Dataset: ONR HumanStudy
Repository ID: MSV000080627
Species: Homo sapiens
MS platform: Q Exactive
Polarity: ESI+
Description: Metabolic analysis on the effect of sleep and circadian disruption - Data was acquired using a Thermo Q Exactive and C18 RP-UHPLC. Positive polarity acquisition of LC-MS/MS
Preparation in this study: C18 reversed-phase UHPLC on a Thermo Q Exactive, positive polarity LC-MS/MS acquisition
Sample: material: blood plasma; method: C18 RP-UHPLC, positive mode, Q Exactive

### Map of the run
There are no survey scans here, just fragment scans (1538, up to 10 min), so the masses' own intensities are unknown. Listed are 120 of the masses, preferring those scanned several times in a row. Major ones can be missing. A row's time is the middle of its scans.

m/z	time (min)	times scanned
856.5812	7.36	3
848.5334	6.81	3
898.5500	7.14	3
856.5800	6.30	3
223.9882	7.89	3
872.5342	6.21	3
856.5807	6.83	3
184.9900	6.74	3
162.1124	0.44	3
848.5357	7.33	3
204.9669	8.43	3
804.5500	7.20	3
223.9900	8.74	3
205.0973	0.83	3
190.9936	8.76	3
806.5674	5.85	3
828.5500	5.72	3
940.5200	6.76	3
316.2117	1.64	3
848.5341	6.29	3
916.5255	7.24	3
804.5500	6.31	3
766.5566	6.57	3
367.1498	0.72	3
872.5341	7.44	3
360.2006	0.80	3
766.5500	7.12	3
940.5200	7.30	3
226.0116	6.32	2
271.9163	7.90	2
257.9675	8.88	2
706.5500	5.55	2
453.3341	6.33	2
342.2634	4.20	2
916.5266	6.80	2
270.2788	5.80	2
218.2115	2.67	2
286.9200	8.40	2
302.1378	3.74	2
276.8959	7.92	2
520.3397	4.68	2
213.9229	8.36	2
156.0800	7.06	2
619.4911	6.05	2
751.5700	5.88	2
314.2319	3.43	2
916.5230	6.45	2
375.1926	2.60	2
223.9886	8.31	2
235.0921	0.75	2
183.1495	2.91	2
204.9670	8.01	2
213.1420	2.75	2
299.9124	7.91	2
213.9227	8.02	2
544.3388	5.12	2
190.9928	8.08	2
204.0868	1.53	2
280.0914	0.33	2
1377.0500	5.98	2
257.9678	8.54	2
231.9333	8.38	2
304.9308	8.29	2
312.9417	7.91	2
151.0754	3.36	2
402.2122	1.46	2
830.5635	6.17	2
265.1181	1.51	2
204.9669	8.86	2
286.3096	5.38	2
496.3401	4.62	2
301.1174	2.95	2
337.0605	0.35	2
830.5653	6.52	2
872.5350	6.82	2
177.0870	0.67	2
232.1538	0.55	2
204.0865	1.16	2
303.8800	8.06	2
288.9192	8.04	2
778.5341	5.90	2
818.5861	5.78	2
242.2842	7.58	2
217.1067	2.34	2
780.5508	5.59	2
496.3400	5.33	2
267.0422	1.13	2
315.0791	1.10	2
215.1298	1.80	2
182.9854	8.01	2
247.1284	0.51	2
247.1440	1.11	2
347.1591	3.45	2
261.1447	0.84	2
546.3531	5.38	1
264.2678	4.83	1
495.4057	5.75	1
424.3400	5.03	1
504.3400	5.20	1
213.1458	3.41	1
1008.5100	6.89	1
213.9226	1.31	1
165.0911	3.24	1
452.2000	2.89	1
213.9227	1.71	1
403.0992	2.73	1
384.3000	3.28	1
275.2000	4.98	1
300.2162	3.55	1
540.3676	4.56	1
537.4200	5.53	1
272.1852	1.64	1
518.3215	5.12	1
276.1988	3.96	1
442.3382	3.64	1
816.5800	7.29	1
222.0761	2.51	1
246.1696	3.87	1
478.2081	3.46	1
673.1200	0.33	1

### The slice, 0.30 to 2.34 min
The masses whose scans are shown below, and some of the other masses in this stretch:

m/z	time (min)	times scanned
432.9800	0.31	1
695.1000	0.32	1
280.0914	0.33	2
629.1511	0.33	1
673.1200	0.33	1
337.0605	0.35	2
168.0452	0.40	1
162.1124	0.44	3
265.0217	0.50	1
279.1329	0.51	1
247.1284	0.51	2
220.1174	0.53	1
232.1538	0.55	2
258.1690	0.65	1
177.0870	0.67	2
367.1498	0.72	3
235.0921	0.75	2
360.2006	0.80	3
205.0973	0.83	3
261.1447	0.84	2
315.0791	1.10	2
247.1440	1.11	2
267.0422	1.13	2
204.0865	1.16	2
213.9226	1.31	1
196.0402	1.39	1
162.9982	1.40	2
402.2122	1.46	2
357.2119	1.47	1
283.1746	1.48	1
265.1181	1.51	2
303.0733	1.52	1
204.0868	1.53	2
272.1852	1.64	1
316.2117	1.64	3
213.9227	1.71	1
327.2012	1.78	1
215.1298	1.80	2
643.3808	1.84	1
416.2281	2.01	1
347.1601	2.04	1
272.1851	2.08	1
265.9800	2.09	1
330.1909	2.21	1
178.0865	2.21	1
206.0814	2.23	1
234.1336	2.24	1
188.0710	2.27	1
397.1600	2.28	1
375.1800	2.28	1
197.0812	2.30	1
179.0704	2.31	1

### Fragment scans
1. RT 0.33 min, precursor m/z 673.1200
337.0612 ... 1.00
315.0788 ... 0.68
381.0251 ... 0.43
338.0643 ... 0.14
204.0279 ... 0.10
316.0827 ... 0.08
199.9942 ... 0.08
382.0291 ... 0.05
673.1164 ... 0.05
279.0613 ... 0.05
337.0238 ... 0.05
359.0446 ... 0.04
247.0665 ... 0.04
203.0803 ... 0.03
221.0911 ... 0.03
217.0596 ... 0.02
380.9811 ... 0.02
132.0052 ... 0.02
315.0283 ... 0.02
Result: The ion at 337.0612 would be the monomer if this is a proton-bound dimer.

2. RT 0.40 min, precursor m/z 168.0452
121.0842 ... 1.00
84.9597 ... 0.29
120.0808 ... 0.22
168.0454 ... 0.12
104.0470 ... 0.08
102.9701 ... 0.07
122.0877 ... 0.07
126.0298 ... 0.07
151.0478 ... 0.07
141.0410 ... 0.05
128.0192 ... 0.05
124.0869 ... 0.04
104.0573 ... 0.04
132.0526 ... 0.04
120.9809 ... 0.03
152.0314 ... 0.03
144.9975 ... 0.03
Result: Ion formula probably C6H11NNaOS+. This spectrum alone may not be enough to confirm it. Some main peaks are unassigned, so the spectrum may be mixed.

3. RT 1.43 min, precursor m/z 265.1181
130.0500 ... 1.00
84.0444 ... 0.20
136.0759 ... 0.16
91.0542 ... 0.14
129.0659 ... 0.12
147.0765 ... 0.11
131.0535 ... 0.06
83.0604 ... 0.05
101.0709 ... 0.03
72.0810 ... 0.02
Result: [M+H]+ of Phenylacetylglutamine (C13H16N2O4); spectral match. OC(=O)C(CCC(N)=O)NC(=O)Cc1ccccc1.
Annotated peaks:
m/z 83.0604 C4H7N2+
m/z 84.0444 C4H6NO+
m/z 91.0542 C7H7+ benzyl/tropylium
m/z 101.0709 C4H9N2O+
m/z 129.0659 C5H9N2O2+
m/z 130.0500 C5H8NO3+
m/z 136.0759 C8H10NO+
m/z 147.0765 C5H11N2O3+

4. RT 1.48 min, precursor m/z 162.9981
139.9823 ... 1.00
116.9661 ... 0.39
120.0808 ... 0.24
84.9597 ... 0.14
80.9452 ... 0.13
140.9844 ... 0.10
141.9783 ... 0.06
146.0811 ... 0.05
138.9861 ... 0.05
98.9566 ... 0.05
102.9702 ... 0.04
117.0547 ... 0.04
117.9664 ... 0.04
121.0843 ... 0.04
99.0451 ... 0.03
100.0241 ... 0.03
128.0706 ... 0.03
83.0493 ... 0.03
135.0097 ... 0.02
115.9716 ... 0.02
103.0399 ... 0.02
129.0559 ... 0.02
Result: Reads as inorganic or metal-containing ion. This scan alone may not settle the call.

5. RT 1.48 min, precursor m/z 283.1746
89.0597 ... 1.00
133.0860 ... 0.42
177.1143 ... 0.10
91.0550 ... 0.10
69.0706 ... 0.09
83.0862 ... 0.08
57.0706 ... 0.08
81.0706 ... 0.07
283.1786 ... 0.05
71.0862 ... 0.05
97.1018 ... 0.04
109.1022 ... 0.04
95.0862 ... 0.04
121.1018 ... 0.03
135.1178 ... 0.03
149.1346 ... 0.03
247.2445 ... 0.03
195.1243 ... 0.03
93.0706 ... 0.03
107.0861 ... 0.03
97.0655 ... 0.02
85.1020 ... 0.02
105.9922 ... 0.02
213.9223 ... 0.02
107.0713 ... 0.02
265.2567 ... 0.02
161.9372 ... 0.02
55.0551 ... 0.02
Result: [M+H]+ of C12H26O7, probably Hexaethylene glycol, OCCOCCOCCOCCOCCOCCO.
Possible structures for C12H26O7 [M+H]+ (probability):
Hexaethylene glycol, OCCOCCOCCOCCOCCOCCO (0.88)
not listed (0.12)
Annotated peaks:
m/z 57.0706 C4H9+
m/z 69.0706 C5H9+
m/z 71.0862 C5H11+
m/z 81.0706 C6H9+
m/z 83.0862 C6H11+
m/z 89.0597 C4H9O2+
m/z 91.0550 C7H7+
m/z 97.1018 C7H13+
m/z 133.0860 C6H13O3+

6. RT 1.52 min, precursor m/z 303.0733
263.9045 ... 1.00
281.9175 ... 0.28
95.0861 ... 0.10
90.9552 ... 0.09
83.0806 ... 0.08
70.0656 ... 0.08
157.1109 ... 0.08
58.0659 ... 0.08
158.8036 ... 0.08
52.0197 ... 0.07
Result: Appears at about the same time as scan 3, and the two masses fit one molecule, C13H16N2O4, as [M+H]+ there and [M+K]+ here. The ion is then C13H16KN2O4+.

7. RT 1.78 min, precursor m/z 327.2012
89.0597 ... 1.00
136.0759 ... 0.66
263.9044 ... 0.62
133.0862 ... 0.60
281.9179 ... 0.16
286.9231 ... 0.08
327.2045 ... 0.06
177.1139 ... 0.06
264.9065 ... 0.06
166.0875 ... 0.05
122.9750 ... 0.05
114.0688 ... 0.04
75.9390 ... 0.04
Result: heptaethylene glycol, OCCOCCOCCOCCOCCOCCOCCO; C14H30O8, [M+H]+. No standard was run.
Possible structures for C14H30O8 [M+H]+ (probability):
heptaethylene glycol, OCCOCCOCCOCCOCCOCCOCCO (0.93)
not listed (0.07)
Annotated peaks:
m/z 89.0597 C4H9O2+
m/z 133.0862 C6H13O3+
m/z 327.2045 C14H31O8+ (precursor)

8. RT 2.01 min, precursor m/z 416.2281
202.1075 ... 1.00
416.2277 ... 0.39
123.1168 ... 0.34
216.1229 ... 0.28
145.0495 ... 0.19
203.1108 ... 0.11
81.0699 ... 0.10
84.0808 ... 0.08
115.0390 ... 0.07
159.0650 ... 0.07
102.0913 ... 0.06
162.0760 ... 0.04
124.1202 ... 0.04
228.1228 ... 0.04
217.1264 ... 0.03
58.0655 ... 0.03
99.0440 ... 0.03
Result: Ion C20H34NO8+, likely [M+H]+ of C20H33NO8; structure open.
Annotated peaks:
m/z 81.0699 C6H9+
m/z 84.0808 C5H10N+
m/z 102.0913 C5H12NO+
m/z 115.0390 C5H7O3+
m/z 123.1168 C9H15+
m/z 145.0495 C6H9O4+
m/z 159.0650 C7H11O4+
m/z 162.0760 C6H12NO4+
m/z 202.1075 C9H16NO4+
m/z 216.1229 C10H18NO4+
m/z 416.2277 C20H34NO8+ (precursor)

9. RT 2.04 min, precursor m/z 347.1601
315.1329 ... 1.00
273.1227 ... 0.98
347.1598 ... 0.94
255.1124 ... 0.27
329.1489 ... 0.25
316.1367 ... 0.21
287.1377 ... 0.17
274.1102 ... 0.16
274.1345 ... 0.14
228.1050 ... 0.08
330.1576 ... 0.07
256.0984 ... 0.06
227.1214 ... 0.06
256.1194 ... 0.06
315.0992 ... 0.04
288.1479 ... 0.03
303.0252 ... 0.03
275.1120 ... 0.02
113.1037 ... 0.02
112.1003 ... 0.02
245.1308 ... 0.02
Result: Composition C18H23N2O5+; not identified further.
Annotated peaks:
m/z 255.1124 C15H15N2O2+ (loss of C3H8O3)
m/z 256.1194 C12H18NO5+ (loss of C6H5N)
m/z 273.1227 C15H17N2O3+ (loss of C3H6O2)
m/z 274.1102 C18H14N2O+•
m/z 287.1377 C16H19N2O3+ (loss of C2H4O2)
m/z 315.1329 C17H19N2O4+ (loss of CH4O)
m/z 329.1489 C18H21N2O4+ (loss of H2O)
m/z 347.1598 C18H23N2O5+ (precursor)

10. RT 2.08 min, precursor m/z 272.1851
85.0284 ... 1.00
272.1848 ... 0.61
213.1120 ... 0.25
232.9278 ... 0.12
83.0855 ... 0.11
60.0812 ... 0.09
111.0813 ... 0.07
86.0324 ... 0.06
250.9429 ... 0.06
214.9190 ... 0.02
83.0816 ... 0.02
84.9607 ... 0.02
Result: CAR 7:1, C14H25NO4, [M+H]+; acylcarnitine by its class-specific fragments.
Annotated peaks:
m/z 60.0812 C3H10N+
m/z 83.0855 C6H11+
m/z 85.0284 C4H5O2+
m/z 111.0813 C7H11O+
m/z 213.1120 C11H17O4+ (loss of C3H9N)
m/z 272.1848 C14H26NO4+ (precursor)

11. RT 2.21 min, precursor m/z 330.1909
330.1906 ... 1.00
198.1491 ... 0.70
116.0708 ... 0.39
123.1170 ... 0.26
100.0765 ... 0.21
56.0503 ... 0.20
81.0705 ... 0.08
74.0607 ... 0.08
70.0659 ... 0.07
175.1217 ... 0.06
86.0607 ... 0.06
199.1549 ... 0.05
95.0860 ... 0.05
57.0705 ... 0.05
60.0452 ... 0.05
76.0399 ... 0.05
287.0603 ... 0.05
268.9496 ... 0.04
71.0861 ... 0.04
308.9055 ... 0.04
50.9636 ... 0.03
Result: Composition C16H28NO6+; not identified further.
Annotated peaks:
m/z 56.0503 C3H6N+
m/z 57.0705 C4H9+
m/z 60.0452 C2H6NO+
m/z 70.0659 C4H8N+
m/z 71.0861 C5H11+
m/z 74.0607 C3H8NO+
m/z 76.0399 C2H6NO2+
m/z 81.0705 C6H9+
m/z 86.0607 C4H8NO+
m/z 95.0860 C7H11+
m/z 100.0765 C5H10NO+
m/z 116.0708 C5H10NO2+
m/z 123.1170 C9H15+
m/z 198.1491 C11H20NO2+
m/z 330.1906 C16H28NO6+ (precursor)

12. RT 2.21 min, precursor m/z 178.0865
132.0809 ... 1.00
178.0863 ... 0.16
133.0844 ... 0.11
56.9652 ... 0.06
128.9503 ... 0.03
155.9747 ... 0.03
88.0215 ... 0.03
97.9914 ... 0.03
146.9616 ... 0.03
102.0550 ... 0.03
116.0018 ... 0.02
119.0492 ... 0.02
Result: Ion C10H12NO2+, likely [M+H]+ of C10H11NO2; structure open.
Annotated peaks:
m/z 132.0809 C9H10N+ (loss of CH2O2)
m/z 178.0863 C10H12NO2+ (precursor)

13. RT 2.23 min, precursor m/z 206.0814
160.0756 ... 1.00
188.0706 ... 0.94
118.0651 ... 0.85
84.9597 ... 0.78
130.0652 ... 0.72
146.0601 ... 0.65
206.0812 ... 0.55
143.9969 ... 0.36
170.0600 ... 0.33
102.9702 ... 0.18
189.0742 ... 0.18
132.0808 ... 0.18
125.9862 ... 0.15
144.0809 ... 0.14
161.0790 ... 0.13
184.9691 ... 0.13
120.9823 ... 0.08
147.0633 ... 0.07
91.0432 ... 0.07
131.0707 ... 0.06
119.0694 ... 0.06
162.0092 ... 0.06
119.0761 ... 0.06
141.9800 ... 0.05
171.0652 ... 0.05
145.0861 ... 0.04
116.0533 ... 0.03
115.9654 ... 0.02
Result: Formula C11H11NO3, ion [M+H]+. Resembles Indolelactic acid (O=C(O)C(O)Cc1c[nH]c2ccccc12) but not peak for peak; possibly an isomer.
Annotated peaks:
m/z 118.0651 C8H8N+ (loss of C3H4O3)
m/z 130.0652 C9H8N+ (loss of C2H4O3)
m/z 132.0808 C9H10N+ (loss of C2H2O3)
m/z 144.0809 C10H10N+ (loss of CH2O3)
m/z 146.0601 C9H8NO+ (loss of C2H4O2)
m/z 160.0756 C10H10NO+ (loss of CH2O2)
m/z 170.0600 C11H8NO+ (loss of 2 H2O)
m/z 188.0706 C11H10NO2+ (loss of H2O)
m/z 206.0812 C11H12NO3+ (precursor)

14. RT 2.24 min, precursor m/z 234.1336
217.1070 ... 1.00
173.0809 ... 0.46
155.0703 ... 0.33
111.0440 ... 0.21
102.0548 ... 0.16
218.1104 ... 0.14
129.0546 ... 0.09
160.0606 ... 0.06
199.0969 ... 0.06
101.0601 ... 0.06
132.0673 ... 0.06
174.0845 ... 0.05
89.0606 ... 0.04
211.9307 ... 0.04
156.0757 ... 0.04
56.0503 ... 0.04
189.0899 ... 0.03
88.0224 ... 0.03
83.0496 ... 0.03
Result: Composition C10H20NO5+; not identified further.
Annotated peaks:
m/z 89.0606 C4H9O2+
m/z 101.0601 C5H9O2+
m/z 111.0440 C6H7O2+
m/z 129.0546 C6H9O3+
m/z 155.0703 C8H11O3+
m/z 160.0606 C6H10NO4+ (loss of C4H10O)
m/z 173.0809 C8H13O4+ (loss of C2H7NO)
m/z 199.0969 C10H15O4+ (loss of H2O + NH3)
m/z 217.1070 C10H17O5+ (loss of NH3)

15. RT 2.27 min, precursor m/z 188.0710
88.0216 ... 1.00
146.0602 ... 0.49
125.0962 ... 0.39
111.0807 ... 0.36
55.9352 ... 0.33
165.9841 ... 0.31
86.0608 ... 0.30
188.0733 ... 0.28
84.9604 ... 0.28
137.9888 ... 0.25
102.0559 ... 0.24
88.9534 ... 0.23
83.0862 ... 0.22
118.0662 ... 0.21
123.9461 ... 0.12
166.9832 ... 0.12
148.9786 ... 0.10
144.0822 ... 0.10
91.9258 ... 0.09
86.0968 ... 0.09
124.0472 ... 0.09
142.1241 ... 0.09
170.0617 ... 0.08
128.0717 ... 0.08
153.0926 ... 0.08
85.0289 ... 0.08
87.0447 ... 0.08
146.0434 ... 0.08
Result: Composition C11H10NO2+; not identified further. This scan alone may not settle the call. Some main peaks are unassigned, so the spectrum may be mixed.

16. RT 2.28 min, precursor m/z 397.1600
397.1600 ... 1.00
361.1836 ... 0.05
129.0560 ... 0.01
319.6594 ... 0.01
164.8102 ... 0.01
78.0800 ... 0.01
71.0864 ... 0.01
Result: Losses from the precursor: HCl to 361.1836. Small ions: 71.0864 C5H11+.

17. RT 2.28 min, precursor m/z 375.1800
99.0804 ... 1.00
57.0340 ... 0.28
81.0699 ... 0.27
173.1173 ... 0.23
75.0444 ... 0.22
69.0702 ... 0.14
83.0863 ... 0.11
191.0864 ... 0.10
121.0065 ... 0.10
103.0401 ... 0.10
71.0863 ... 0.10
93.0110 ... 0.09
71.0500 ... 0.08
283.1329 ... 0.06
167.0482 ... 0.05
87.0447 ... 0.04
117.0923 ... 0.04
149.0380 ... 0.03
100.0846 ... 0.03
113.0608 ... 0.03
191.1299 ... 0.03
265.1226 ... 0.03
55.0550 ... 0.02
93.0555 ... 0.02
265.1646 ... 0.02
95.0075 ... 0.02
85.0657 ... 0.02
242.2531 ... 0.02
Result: Ion formula probably C21H27O6+. This scan alone may not settle the call.
Possible structures (probability):
COc1cc(CC(CO)C(CO)Cc2cc(OC)c(O)c(OC)c2)ccc1O as [M+H-H2O]+ (0.13)
COc1cc(CC2COCC2Cc2cc(OC)c(O)c(OC)c2)ccc1O as [M+H]+ (in silico) (0.03)
not listed (0.84)
Annotated peaks:
m/z 57.0340 C3H5O+
m/z 69.0702 C5H9+
m/z 71.0500 C4H7O+
m/z 71.0863 C5H11+
m/z 75.0444 C3H7O2+
m/z 81.0699 C6H9+
m/z 83.0863 C6H11+
m/z 87.0447 C4H7O2+
m/z 99.0804 C6H11O+
m/z 167.0482 C12H7O+
m/z 173.1173 C9H17O3+
m/z 191.0864 C15H11+
m/z 283.1329 C18H19O3+ (loss of C3H8O3)

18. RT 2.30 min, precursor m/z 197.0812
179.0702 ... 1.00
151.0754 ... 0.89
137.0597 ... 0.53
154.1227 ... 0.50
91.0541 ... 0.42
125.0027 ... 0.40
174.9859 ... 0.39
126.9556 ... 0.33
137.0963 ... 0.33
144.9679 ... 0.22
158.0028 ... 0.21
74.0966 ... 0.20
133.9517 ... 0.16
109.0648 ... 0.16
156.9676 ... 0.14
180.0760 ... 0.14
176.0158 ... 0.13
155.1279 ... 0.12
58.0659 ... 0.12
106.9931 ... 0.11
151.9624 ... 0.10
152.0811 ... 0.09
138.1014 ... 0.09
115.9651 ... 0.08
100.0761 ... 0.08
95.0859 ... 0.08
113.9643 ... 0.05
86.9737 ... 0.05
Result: Composition C10H13O4+; not identified further.
Possible structures for C10H12O4 [M+H]+ (probability):
6-[(E)-3-hydroxyprop-1-enyl]-4-methoxy-5-methylpyran-2-one, COc1cc(=O)oc(C=CCO)c1C (0.07)
Xanthoxylin, COc1cc(O)c(C(C)=O)c(OC)c1 (0.07)
Curvulide B1, CC1OC(=O)C=CC(O)C=CC2OC12 (0.03)
not listed (0.83)
Annotated peaks:
m/z 91.0541 C7H7+
m/z 95.0859 C7H11+
m/z 109.0648 C7H9O+ (loss of C3H4O3)
m/z 137.0597 C8H9O2+ (loss of C2H4O2)
m/z 151.0754 C9H11O2+ (loss of CH2O2)
m/z 179.0702 C10H11O3+ (loss of H2O)

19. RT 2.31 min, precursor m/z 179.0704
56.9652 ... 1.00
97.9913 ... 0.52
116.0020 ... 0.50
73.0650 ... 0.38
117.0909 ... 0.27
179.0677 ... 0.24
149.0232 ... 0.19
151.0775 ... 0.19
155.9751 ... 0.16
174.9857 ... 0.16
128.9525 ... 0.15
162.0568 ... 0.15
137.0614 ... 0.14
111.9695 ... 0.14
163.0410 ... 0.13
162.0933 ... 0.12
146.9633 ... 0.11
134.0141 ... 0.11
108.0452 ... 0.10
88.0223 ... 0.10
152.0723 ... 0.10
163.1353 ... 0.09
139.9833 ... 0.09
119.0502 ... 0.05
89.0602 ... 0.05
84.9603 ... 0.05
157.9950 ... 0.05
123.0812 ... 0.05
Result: Ion formula probably C10H11O3+. This scan alone may not settle the call. Some main peaks are unassigned, so the spectrum may be mixed.

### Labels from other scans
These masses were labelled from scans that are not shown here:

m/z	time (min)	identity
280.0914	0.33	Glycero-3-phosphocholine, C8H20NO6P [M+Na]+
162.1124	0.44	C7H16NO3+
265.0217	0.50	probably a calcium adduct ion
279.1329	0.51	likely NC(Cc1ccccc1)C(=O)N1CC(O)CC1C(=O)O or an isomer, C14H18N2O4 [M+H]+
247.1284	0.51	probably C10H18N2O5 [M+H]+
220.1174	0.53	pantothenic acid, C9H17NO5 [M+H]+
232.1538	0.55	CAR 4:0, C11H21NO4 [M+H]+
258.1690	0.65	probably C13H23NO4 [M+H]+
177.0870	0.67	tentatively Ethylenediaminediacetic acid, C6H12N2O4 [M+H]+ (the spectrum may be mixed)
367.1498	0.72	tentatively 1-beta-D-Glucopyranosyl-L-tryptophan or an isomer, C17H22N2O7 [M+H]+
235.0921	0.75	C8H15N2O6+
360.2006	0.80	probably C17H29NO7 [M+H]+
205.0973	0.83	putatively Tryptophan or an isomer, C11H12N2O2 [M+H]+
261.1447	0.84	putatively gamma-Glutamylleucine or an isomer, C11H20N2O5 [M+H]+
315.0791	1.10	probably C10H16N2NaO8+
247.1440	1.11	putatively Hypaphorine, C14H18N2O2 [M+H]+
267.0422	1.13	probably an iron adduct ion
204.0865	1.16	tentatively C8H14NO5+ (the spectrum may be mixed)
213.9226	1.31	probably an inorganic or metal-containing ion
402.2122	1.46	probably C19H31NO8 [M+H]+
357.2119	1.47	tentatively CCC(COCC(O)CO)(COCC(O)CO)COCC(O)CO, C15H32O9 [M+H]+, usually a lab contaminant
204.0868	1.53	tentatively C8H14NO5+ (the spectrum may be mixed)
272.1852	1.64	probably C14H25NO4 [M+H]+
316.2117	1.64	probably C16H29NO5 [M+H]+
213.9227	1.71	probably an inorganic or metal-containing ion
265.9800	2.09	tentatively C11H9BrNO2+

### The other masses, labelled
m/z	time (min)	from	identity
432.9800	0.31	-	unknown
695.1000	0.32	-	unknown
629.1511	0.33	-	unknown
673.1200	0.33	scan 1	unknown
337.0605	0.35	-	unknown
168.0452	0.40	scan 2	tentatively C6H11NNaOS+ (the spectrum may be mixed)
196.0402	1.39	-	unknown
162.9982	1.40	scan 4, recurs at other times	probably an inorganic or metal-containing ion (perhaps background, or a peak's tail)
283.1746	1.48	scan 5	likely Hexaethylene glycol, C12H26O7 [M+H]+, usually a lab contaminant
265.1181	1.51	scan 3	putatively Phenylacetylglutamine, C13H16N2O4 [M+H]+
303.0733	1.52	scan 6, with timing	probably [M+K]+ of the molecule that gives 265.1181 (putatively Phenylacetylglutamine)
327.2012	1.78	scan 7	heptaethylene glycol, C14H30O8 [M+H]+, usually a lab contaminant
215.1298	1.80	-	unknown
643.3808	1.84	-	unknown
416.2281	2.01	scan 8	probably C20H33NO8 [M+H]+
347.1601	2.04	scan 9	C18H23N2O5+
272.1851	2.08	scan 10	CAR 7:1, C14H25NO4 [M+H]+
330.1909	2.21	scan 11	C16H28NO6+
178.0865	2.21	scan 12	probably C10H11NO2 [M+H]+
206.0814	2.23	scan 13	tentatively Indolelactic acid or an isomer, C11H11NO3 [M+H]+
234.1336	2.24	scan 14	C10H20NO5+
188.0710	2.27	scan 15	probably C11H10NO2+ (the spectrum may be mixed)
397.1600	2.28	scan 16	unknown
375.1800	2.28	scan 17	tentatively C21H27O6+
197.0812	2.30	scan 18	C10H13O4+
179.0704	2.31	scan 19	tentatively C10H11O3+ (the spectrum may be mixed)

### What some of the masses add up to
- At 1.51 min, 2 masses probably come from one molecule, putatively Phenylacetylglutamine (C13H16N2O4): 265.1181 [M+H]+ and 303.0733 [M+K]+.